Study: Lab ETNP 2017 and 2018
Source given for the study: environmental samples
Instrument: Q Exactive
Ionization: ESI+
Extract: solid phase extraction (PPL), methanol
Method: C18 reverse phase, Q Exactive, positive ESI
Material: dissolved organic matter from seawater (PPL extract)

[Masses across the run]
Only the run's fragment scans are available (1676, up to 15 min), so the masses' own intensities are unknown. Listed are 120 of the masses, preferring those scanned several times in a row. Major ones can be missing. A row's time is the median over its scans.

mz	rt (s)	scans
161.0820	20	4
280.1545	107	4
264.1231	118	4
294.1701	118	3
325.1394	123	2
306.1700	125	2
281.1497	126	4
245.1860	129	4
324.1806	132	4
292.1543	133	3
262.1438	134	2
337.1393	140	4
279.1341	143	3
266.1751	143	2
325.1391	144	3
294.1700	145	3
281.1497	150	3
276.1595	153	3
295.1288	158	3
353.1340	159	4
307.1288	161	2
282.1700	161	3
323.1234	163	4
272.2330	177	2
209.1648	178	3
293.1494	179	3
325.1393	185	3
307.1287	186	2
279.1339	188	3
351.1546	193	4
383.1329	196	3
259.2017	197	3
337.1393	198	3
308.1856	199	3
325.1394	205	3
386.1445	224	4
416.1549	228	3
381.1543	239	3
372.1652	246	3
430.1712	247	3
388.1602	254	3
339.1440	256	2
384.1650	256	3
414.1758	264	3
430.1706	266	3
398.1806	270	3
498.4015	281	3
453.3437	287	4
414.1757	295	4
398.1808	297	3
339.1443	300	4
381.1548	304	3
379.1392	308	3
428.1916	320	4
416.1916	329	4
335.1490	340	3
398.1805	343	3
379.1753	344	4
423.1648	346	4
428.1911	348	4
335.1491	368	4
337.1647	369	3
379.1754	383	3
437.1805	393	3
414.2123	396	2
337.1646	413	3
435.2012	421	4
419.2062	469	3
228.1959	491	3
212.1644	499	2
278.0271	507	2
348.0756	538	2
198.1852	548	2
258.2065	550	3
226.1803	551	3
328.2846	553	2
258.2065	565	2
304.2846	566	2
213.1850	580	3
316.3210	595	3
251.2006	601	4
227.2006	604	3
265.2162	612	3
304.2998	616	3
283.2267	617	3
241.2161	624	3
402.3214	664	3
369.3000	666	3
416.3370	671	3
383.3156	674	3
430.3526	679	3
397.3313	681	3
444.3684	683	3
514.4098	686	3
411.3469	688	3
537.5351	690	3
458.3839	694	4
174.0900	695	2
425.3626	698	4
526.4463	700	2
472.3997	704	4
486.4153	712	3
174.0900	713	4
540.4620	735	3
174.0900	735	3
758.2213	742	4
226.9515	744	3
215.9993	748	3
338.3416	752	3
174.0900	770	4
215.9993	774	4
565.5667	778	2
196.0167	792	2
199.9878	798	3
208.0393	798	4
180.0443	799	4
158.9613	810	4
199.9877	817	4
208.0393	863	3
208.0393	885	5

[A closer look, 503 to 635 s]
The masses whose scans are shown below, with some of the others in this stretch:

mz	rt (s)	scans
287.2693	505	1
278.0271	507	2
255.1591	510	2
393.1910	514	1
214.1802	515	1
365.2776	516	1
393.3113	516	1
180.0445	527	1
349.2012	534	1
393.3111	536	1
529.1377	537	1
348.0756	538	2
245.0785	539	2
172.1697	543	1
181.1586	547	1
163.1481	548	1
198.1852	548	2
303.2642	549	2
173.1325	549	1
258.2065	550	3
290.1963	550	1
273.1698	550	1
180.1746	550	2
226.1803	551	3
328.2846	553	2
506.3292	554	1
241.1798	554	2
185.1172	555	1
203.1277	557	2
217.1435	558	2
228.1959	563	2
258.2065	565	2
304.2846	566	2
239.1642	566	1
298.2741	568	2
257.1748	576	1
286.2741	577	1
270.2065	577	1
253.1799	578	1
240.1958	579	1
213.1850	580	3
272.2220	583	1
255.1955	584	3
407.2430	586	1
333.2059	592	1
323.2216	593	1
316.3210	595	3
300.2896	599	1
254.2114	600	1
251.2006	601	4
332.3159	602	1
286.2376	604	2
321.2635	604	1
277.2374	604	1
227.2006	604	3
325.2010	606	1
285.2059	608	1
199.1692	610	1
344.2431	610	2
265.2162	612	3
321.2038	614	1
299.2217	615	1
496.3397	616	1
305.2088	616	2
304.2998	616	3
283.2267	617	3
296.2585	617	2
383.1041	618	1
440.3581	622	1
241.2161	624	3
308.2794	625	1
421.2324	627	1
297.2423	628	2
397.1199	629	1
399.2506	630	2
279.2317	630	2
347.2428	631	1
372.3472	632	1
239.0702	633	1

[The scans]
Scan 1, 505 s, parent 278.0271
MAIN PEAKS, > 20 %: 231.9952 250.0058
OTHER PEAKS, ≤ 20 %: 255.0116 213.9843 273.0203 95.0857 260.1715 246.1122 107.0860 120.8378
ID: Reads as metal adduct ion.

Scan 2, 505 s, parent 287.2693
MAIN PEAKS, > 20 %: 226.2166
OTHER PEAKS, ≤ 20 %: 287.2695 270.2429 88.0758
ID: Likely formula C16H34N2O2 ([M+H]+, ion C16H35N2O2+).
Annotated peaks: 226.2166 C14H28NO+ (loss of C2H7NO) | 270.2429 C16H32NO2+ (loss of NH3) | 287.2695 C16H35N2O2+ (precursor)
Candidates for C16H34N2O2 [M+H]+, with the chance of each: N-[2-(2-hydroxyethylamino)ethyl]dodecanamide, CCCCCCCCCCCC(=O)NCCNCCO, p=0.23 | none of these, p=0.77

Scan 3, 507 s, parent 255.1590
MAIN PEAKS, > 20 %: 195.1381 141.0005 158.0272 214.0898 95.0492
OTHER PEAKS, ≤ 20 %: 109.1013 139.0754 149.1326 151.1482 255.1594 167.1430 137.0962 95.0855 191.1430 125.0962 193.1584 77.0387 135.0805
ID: Likely formula C14H22O4 ([M+H]+, ion C14H23O4+).
Annotated peaks: 95.0492 C6H7O+ | 95.0855 C7H11+ | 109.1013 C8H13+ | 125.0962 C8H13O+ | 137.0962 C9H13O+ | 139.0754 C8H11O2+ | 149.1326 C11H17+ | 151.1482 C11H19+ | 167.1430 C11H19O+ (loss of C3H4O3) | 191.1430 C13H19O+ (loss of CH2O2 + H2O) | 195.1381 C12H19O2+ (loss of C2H4O2) | 255.1594 C14H23O4+ (precursor)

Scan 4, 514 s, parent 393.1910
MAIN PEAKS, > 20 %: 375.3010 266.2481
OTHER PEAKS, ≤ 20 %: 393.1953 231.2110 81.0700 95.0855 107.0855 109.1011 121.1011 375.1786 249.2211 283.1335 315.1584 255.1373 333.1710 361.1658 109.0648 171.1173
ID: Ion formula probably C21H29O7+. Much of the strong signal is not assigned to this ion.

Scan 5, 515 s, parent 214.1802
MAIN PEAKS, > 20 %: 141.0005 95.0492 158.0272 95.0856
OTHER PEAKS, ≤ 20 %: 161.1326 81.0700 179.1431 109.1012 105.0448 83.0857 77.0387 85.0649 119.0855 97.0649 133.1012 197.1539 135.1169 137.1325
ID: Composition C12H24NO2+; not identified further. Much of the strong signal is not assigned to this ion.

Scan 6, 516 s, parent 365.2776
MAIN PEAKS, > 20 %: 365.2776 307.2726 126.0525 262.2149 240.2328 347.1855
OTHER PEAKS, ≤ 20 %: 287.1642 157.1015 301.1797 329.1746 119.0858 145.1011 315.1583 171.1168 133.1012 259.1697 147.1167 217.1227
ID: Tentatively Lauramidopropyl betaine, CCCCCCCCCCCC(=O)NCCC[N+](C)(C)CC(=O)[O-] or a related isomer (C19H38N2O3, [M+Na]+). This scan alone may not settle the call.
Annotated peaks: 119.0858 C9H11+ | 126.0525 C4H9NNaO2+ | 133.1012 C10H13+ | 145.1011 C11H13+ | 147.1167 C11H15+ | 157.1015 C12H13+ | 171.1168 C13H15+ | 240.2328 C15H30NO+ | 262.2149 C15H29NNaO+ | 307.2726 C17H36N2NaO+ (loss of C2H2O2) | 365.2776 C19H38N2NaO3+ (precursor)

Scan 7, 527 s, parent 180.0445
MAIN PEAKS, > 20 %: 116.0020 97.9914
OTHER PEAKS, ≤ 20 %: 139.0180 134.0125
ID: Reads as calcium adduct ion (CaC6H10N3O+).

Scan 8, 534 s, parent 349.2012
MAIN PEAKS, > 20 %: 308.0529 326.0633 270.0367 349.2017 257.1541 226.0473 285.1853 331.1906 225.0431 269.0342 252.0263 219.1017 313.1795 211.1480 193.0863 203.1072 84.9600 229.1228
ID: Likely formula C20H28O5 ([M+H]+, ion C20H29O5+).
Annotated peaks: 193.0863 C11H13O3+ | 203.1072 C13H15O2+ | 211.1480 C16H19+ | 219.1017 C13H15O3+ | 229.1228 C15H17O2+ | 257.1541 C17H21O2+ (loss of C3H8O3) | 285.1853 C19H25O2+ (loss of CH2O2 + H2O) | 313.1795 C20H25O3+ (loss of 2 H2O) | 331.1906 C20H27O4+ (loss of H2O) | 349.2017 C20H29O5+ (precursor)

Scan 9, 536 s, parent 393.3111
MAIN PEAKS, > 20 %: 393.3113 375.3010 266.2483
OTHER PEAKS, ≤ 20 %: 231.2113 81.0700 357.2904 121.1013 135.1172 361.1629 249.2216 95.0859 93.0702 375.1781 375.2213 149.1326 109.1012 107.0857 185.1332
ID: Composition C23H41N2O3+; not identified further.
Annotated peaks: 81.0700 C6H9+ | 93.0702 C7H9+ | 95.0859 C7H11+ | 107.0857 C8H11+ | 109.1012 C8H13+ | 121.1013 C9H13+ | 135.1172 C10H15+ | 149.1326 C11H17+ | 185.1332 C14H17+ | 231.2113 C17H27+ | 249.2216 C17H29O+ | 266.2483 C17H32NO+ | 357.2904 C23H37N2O+ (loss of 2 H2O) | 375.3010 C23H39N2O2+ (loss of H2O) | 393.3113 C23H41N2O3+ (precursor)

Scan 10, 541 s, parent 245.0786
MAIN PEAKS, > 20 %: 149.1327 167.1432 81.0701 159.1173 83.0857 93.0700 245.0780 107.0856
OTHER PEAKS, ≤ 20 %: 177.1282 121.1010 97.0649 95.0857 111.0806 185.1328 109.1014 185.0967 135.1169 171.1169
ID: Ion formula probably C12H14NaO4+. This scan alone may not settle the call.

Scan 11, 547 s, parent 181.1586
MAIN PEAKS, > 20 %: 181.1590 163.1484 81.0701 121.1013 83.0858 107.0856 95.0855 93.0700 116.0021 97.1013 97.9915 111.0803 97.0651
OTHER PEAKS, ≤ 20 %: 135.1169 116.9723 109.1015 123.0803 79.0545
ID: Composition C12H21O+; not identified further.
Annotated peaks: 79.0545 C6H7+ | 81.0701 C6H9+ | 83.0858 C6H11+ (loss of C6H10O) | 93.0700 C7H9+ (loss of C5H12O) | 95.0855 C7H11+ (loss of C5H10O) | 97.0651 C6H9O+ (loss of C6H12) | 97.1013 C7H13+ (loss of C5H8O) | 107.0856 C8H11+ (loss of C4H10O) | 109.1015 C8H13+ (loss of C4H8O) | 111.0803 C7H11O+ (loss of C5H10) | 121.1013 C9H13+ (loss of C3H8O) | 123.0803 C8H11O+ (loss of C4H10) | 135.1169 C10H15+ (loss of C2H6O) | 163.1484 C12H19+ (loss of H2O) | 181.1590 C12H21O+ (precursor)

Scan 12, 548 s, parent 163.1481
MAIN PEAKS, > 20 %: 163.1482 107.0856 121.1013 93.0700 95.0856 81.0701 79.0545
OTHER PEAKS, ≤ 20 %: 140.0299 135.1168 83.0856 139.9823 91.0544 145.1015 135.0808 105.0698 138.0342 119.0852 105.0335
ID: Composition C12H19+; not identified further. Possibly formed in the source.
Annotated peaks: 79.0545 C6H7+ (loss of C6H12) | 81.0701 C6H9+ (loss of C6H10) | 83.0856 C6H11+ (loss of C6H8) | 91.0544 C7H7+ (loss of C5H12) | 93.0700 C7H9+ (loss of C5H10) | 95.0856 C7H11+ (loss of C5H8) | 105.0698 C8H9+ (loss of C4H10) | 107.0856 C8H11+ (loss of C4H8) | 119.0852 C9H11+ (loss of C3H8) | 121.1013 C9H13+ (loss of C3H6) | 135.1168 C10H15+ (loss of C2H4) | 163.1482 C12H19+ (precursor)

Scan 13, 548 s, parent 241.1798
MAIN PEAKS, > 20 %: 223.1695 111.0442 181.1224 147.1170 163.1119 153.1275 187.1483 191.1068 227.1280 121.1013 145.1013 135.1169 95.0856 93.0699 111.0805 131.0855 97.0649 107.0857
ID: Composition C14H25O3+; not identified further.
Annotated peaks: 93.0699 C7H9+ | 95.0856 C7H11+ | 97.0649 C6H9O+ | 107.0857 C8H11+ | 111.0442 C6H7O2+ | 111.0805 C7H11O+ | 121.1013 C9H13+ | 131.0855 C10H11+ | 135.1169 C10H15+ | 145.1013 C11H13+ | 147.1170 C11H15+ | 153.1275 C10H17O+ (loss of C4H8O2) | 163.1119 C11H15O+ | 181.1224 C11H17O2+ (loss of C3H8O) | 187.1483 C14H19+ (loss of 3 H2O) | 223.1695 C14H23O2+ (loss of H2O)

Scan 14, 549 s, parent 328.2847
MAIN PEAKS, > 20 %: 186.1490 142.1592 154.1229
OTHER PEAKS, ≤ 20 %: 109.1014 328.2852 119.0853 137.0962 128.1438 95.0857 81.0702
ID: Ion formula probably C19H38NO3+.
Annotated peaks: 109.1014 C8H13+ | 142.1592 C9H20N+ | 154.1229 C9H16NO+ | 186.1490 C10H20NO2+ | 328.2852 C19H38NO3+ (precursor)

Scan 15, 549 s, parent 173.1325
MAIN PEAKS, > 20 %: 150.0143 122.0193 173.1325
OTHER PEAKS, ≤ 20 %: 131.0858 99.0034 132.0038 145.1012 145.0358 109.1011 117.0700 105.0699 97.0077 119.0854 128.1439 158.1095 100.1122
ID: Composition C13H17+; not identified further. This scan alone may not settle the call. Much of the strong signal is not assigned to this ion.

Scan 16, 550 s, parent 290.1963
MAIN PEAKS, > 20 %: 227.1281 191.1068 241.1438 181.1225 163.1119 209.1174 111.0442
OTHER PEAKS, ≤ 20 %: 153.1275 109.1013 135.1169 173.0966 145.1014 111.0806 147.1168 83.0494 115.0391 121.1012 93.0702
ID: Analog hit: 4-Oxododecanedioic acid | O=C(O)CCCCCCCC(=O)CCC(=O)O | [M+NH4]+ | delta +28.0313 | +C2H4. Ion C14H28NO5+, neutral C14H24O5. The link is tentative.
Annotated peaks: 83.0494 C5H7O+ | 93.0702 C7H9+ | 109.1013 C8H13+ | 111.0442 C6H7O2+ | 111.0806 C7H11O+ | 121.1012 C9H13+ | 135.1169 C10H15+ | 145.1014 C11H13+ | 147.1168 C11H15+ | 153.1275 C10H17O+ | 163.1119 C11H15O+ | 173.0966 C12H13O+ | 181.1225 C11H17O2+ | 191.1068 C12H15O2+ | 209.1174 C12H17O3+ | 227.1281 C12H19O4+

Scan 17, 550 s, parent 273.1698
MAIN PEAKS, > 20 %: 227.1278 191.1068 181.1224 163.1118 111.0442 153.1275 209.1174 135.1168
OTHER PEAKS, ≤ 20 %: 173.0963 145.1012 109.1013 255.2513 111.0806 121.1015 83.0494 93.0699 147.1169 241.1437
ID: Elutes with scan 16, and the two masses fit one molecule, C14H24O5, as [M+NH4]+ there and [M+H]+ here. That would make the ion C14H25O5+.
Annotated peaks: 83.0494 C5H7O+ | 93.0699 C7H9+ | 109.1013 C8H13+ | 111.0442 C6H7O2+ | 111.0806 C7H11O+ | 121.1015 C9H13+ | 135.1168 C10H15+ | 145.1012 C11H13+ | 147.1169 C11H15+ | 153.1275 C10H17O+ | 163.1118 C11H15O+ | 173.0963 C12H13O+ | 181.1224 C11H17O2+ (loss of C3H8O3) | 191.1068 C12H15O2+ | 209.1174 C12H17O3+ | 227.1278 C12H19O4+ (loss of C2H6O) | 241.1437 C13H21O4+ (loss of CH4O)

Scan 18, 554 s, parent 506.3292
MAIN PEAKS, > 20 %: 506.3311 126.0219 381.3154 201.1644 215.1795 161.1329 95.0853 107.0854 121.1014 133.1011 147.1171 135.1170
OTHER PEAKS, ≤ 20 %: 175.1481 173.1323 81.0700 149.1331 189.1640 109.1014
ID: Level 3: related to the [M+H-2H2O]+ ion of Taurochenodeoxycholic acid, CC(CCC(=O)NCCS(=O)(=O)O)C1CCC2C3C(O)CC4CC(O)CCC4(C)C3CCC12C, with +C3H6 (+42.0470 Da). That gives C29H48NO4S+. The link is tentative.
Annotated peaks: 81.0700 C6H9+ | 95.0853 C7H11+ | 107.0854 C8H11+ | 109.1014 C8H13+ | 121.1014 C9H13+ | 126.0219 C2H8NO3S+ | 133.1011 C10H13+ | 135.1170 C10H15+ | 147.1171 C11H15+ | 149.1331 C11H17+ | 161.1329 C12H17+ | 173.1323 C13H17+ | 175.1481 C13H19+ | 189.1640 C14H21+ | 201.1644 C15H21+ | 215.1795 C16H23+ | 506.3311 C29H48NO4S+ (precursor)

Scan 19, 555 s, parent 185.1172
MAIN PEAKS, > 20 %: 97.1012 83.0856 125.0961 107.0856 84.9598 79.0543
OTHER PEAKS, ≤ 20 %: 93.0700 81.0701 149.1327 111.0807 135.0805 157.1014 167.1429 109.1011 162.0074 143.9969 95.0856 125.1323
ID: Composition C10H17O3+; not identified further.
Annotated peaks: 79.0543 C6H7+ | 81.0701 C6H9+ | 83.0856 C6H11+ | 93.0700 C7H9+ (loss of C3H8O3) | 95.0856 C7H11+ (loss of C3H6O3) | 97.1012 C7H13+ (loss of C3H4O3) | 107.0856 C8H11+ (loss of C2H6O3) | 109.1011 C8H13+ (loss of C2H4O3) | 111.0807 C7H11O+ (loss of C3H6O2) | 125.0961 C8H13O+ (loss of C2H4O2) | 135.0805 C9H11O+

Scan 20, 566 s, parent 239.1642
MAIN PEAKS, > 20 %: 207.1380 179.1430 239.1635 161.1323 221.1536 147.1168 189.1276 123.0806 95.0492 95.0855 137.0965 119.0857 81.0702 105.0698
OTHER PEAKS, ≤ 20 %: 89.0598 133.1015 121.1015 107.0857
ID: Likely formula C14H22O3 ([M+H]+, ion C14H23O3+).
Annotated peaks: 81.0702 C6H9+ | 95.0492 C6H7O+ | 95.0855 C7H11+ | 105.0698 C8H9+ | 107.0857 C8H11+ | 119.0857 C9H11+ | 121.1015 C9H13+ | 123.0806 C8H11O+ | 133.1015 C10H13+ | 137.0965 C9H13O+ | 147.1168 C11H15+ (loss of C3H8O3) | 161.1323 C12H17+ (loss of C2H6O3) | 179.1430 C12H19O+ (loss of C2H4O2) | 189.1276 C13H17O+ | 207.1380 C13H19O2+ (loss of CH4O) | 221.1536 C14H21O2+ (loss of H2O) | 239.1635 C14H23O3+ (precursor)

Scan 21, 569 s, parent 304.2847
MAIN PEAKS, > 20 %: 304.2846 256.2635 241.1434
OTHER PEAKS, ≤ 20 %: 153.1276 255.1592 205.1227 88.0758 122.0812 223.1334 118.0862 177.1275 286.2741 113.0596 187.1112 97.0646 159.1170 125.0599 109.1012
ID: Composition C17H38NO3+; not identified further.
Annotated peaks: 88.0758 C4H10NO+ | 97.0646 C6H9O+ | 109.1012 C8H13+ | 113.0596 C6H9O2+ | 118.0862 C5H12NO2+ | 122.0812 C4H12NO3+ | 153.1276 C10H17O+ | 256.2635 C16H34NO+ (loss of CH4O2) | 286.2741 C17H36NO2+ (loss of H2O) | 304.2846 C17H38NO3+ (precursor)
Candidates for C17H37NO3 [M+H]+, with the chance of each: N,N-bis(2-hydroxyethyl)tridecan-1-amine oxide, CCCCCCCCCCCCC[N+]([O-])(CCO)CCO, p=0.39 | none of these, p=0.61

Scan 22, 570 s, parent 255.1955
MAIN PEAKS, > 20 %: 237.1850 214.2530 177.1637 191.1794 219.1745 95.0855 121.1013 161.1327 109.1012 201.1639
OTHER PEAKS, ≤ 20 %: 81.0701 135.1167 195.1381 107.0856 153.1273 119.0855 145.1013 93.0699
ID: Composition C15H27O3+; not identified further.
Annotated peaks: 81.0701 C6H9+ | 93.0699 C7H9+ | 95.0855 C7H11+ | 107.0856 C8H11+ | 109.1012 C8H13+ | 119.0855 C9H11+ | 121.1013 C9H13+ | 135.1167 C10H15+ | 153.1273 C10H17O+ | 161.1327 C12H17+ | 177.1637 C13H21+ (loss of C2H6O3) | 191.1794 C14H23+ (loss of CH2O2 + H2O) | 195.1381 C12H19O2+ (loss of C3H8O) | 201.1639 C15H21+ (loss of 3 H2O) | 219.1745 C15H23O+ (loss of 2 H2O) | 237.1850 C15H25O2+ (loss of H2O)

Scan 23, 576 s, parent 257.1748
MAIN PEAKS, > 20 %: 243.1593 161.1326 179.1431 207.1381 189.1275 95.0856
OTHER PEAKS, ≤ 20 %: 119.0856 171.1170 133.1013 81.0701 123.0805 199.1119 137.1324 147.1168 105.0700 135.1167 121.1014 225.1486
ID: Composition C14H25O4+; not identified further.
Annotated peaks: 81.0701 C6H9+ | 95.0856 C7H11+ | 105.0700 C8H9+ | 119.0856 C9H11+ | 121.1014 C9H13+ | 123.0805 C8H11O+ | 133.1013 C10H13+ | 135.1167 C10H15+ | 137.1324 C10H17+ | 147.1168 C11H15+ | 161.1326 C12H17+ | 171.1170 C13H15+ | 179.1431 C12H19O+ (loss of C2H6O3) | 189.1275 C13H17O+ | 207.1381 C13H19O2+ | 225.1486 C13H21O3+ (loss of CH4O) | 243.1593 C13H23O4+ (loss of CH2)

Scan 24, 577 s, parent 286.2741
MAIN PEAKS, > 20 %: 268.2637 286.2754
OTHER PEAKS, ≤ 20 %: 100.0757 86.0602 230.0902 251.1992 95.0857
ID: Likely formula C17H35NO2 ([M+H]+, ion C17H36NO2+).
Annotated peaks: 86.0602 C4H8NO+ | 100.0757 C5H10NO+ | 268.2637 C17H34NO+ (loss of H2O) | 286.2754 C17H36NO2+ (precursor)

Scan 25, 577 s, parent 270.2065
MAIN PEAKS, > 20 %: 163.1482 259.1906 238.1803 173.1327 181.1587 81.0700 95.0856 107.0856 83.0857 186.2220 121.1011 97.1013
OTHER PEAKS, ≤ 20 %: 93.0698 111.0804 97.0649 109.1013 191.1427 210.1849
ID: Composition C15H28NO3+; not identified further.
Annotated peaks: 81.0700 C6H9+ | 83.0857 C6H11+ | 93.0698 C7H9+ | 95.0856 C7H11+ | 97.0649 C6H9O+ | 97.1013 C7H13+ | 107.0856 C8H11+ | 109.1013 C8H13+ | 111.0804 C7H11O+ | 121.1011 C9H13+ | 163.1482 C12H19+ | 173.1327 C13H17+ | 181.1587 C12H21O+ (loss of C3H7NO2) | 186.2220 C12H28N+ (loss of C3O3) | 191.1427 C13H19O+ | 210.1849 C13H24NO+ (loss of C2H4O2) | 238.1803 C14H24NO2+ (loss of CH4O)

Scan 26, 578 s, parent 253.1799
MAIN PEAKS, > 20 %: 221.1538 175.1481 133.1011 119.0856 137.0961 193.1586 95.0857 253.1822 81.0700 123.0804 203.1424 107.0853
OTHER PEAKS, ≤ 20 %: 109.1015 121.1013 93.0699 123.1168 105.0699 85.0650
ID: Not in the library, but it fragments like Methyl jasmonate (CCC=CCC1C(=O)CCC1CC(=O)OC) offset by +28.0313 = +C2H4. Ion C15H25O3+, neutral C15H24O3. The link is tentative.
Annotated peaks: 81.0700 C6H9+ | 85.0650 C5H9O+ | 93.0699 C7H9+ | 95.0857 C7H11+ | 105.0699 C8H9+ | 107.0853 C8H11+ | 109.1015 C8H13+ | 119.0856 C9H11+ | 121.1013 C9H13+ | 123.0804 C8H11O+ | 123.1168 C9H15+ | 133.1011 C10H13+ | 137.0961 C9H13O+ | 175.1481 C13H19+ (loss of C2H6O3) | 193.1586 C13H21O+ (loss of C2H4O2) | 203.1424 C14H19O+ | 221.1538 C14H21O2+ (loss of CH4O) | 253.1822 C15H25O3+ (precursor)

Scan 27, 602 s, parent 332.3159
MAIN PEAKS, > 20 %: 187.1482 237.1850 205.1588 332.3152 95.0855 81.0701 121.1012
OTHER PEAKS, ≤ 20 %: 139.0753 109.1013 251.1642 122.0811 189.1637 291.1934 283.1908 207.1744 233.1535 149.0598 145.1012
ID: Ion formula probably C19H42NO3+. This scan alone may not settle the call. Much of the strong signal is not assigned to this ion.

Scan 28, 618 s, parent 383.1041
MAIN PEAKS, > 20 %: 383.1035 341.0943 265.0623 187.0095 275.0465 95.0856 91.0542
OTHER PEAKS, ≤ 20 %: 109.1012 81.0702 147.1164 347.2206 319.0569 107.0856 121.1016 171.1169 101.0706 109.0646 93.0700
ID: Neutral losses: C2H2O to 341.0943. Fragments with one fitting formula: 171.1169 C13H15+, 121.1016 C9H13+, 109.1012 C8H13+, 109.0646 C7H9O+, 107.0856 C8H11+, 101.0706 C4H9N2O+, 95.0856 C7H11+, 93.0700 C7H9+, 91.0542 C7H7+, 81.0702 C6H9+. No formula scored well. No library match.

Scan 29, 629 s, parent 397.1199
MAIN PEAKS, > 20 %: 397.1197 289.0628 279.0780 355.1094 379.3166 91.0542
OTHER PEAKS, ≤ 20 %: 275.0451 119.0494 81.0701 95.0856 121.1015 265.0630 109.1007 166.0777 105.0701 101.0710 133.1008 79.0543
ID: Neutral losses: C2H2O to 355.1094. Fragments with one fitting formula: 133.1008 C10H13+, 121.1015 C9H13+, 105.0701 C8H9+, 101.0710 C4H9N2O+, 95.0856 C7H11+, 91.0542 C7H7+, 81.0701 C6H9+, 79.0543 C6H7+. Tentative formulas, best first: C21H18FN2O5+, score 0.11. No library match.

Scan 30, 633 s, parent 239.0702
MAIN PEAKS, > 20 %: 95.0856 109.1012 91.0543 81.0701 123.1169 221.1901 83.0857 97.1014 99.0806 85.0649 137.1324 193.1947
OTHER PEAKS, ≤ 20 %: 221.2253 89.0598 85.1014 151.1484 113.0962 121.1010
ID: Fragments with one fitting formula: 113.0962 C7H13O+, 99.0806 C6H11O+, 97.1014 C7H13+, 91.0543 C7H7+, 89.0598 C4H9O2+, 85.1014 C6H13+, 85.0649 C5H9O+, 83.0857 C6H11+, 81.0701 C6H9+. No formula scored well. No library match.

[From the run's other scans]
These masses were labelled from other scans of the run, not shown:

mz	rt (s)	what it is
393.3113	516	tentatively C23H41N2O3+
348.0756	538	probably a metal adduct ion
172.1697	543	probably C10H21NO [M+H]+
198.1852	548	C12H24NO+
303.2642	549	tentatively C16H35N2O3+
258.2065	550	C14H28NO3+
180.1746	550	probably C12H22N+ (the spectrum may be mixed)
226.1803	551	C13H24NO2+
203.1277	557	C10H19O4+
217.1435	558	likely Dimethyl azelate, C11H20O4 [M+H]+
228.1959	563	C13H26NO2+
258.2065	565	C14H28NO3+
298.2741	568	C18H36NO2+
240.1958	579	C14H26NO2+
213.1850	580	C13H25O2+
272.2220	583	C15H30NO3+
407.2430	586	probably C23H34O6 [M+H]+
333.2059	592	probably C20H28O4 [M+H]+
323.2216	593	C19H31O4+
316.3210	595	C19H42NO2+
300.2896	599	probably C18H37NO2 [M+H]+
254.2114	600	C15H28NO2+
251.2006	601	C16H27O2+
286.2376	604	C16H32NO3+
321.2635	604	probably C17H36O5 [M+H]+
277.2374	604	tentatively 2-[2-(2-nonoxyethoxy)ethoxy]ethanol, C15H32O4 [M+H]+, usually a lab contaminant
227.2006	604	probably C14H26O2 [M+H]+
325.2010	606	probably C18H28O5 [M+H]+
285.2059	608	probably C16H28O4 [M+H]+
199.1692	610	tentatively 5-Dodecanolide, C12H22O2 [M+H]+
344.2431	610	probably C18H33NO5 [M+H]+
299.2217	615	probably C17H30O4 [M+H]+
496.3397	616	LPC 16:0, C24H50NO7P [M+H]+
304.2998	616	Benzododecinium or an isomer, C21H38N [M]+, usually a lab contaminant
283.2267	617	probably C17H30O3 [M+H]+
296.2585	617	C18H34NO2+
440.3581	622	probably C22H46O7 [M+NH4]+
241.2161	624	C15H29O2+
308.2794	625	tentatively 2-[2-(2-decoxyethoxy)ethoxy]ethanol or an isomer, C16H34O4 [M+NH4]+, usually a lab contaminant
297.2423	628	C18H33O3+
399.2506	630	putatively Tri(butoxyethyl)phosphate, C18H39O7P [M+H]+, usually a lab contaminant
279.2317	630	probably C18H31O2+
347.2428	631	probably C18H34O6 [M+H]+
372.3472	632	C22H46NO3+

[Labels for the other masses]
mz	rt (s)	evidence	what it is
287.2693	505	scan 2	probably C16H34N2O2 [M+H]+
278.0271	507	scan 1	probably a metal adduct ion
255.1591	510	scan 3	probably C14H22O4 [M+H]+
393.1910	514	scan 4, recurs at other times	tentatively C21H29O7+ (the spectrum may be mixed) (perhaps background, or a peak's tail)
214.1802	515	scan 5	probably C12H24NO2+ (the spectrum may be mixed)
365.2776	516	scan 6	tentatively Lauramidopropyl betaine or an isomer, C19H38N2O3 [M+Na]+, usually a lab contaminant
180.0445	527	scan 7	probably a calcium adduct ion
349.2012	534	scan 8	probably C20H28O5 [M+H]+
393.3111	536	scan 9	C23H41N2O3+
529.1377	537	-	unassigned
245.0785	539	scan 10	tentatively C12H14NaO4+
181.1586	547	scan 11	C12H21O+
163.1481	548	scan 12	C12H19+
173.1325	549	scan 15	probably C13H17+ (the spectrum may be mixed)
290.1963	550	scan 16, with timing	probably [M+NH4]+ of the molecule that gives 273.1698 (C14H24O5)
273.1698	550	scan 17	probably C14H24O5 [M+H]+
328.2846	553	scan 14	tentatively C19H38NO3+
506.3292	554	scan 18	C29H48NO4S+
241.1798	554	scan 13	C14H25O3+
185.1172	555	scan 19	C10H17O3+
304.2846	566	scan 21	C17H38NO3+
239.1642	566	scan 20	probably C14H22O3 [M+H]+
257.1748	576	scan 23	C14H25O4+
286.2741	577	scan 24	probably C17H35NO2 [M+H]+
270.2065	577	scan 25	C15H28NO3+
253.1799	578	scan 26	C15H25O3+
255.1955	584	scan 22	C15H27O3+
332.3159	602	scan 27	tentatively C19H42NO3+ (the spectrum may be mixed)
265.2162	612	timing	probably [M+H-H2O]+ of the molecule that gives 283.2267 (C17H30O3)
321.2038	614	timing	probably [M+Na]+ of the molecule that gives 299.2217 (C17H30O4)
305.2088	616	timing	probably [M+Na]+ of the molecule that gives 283.2267 (C17H30O3)
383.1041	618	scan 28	unassigned
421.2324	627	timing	probably [M+Na]+ of the molecule that gives 399.2506 (putatively Tri(butoxyethyl)phosphate), usually a lab contaminant
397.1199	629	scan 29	unassigned
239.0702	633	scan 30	unassigned

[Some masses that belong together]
- At 550 s, 2 masses probably come from one molecule, C14H24O5: 273.1698 [M+H]+ and 290.1963 [M+NH4]+.
- At 615 s, 2 masses probably come from one molecule, C17H30O4: 299.2217 [M+H]+ and 321.2038 [M+Na]+.
- At 617 s, 3 masses probably come from one molecule, C17H30O3: 283.2267 [M+H]+, 305.2088 [M+Na]+ and 265.2162 [M+H-H2O]+.
- At 630 s, 2 masses probably come from one molecule, putatively Tri(butoxyethyl)phosphate (C18H39O7P), usually a lab contaminant: 399.2506 [M+H]+ and 421.2324 [M+Na]+.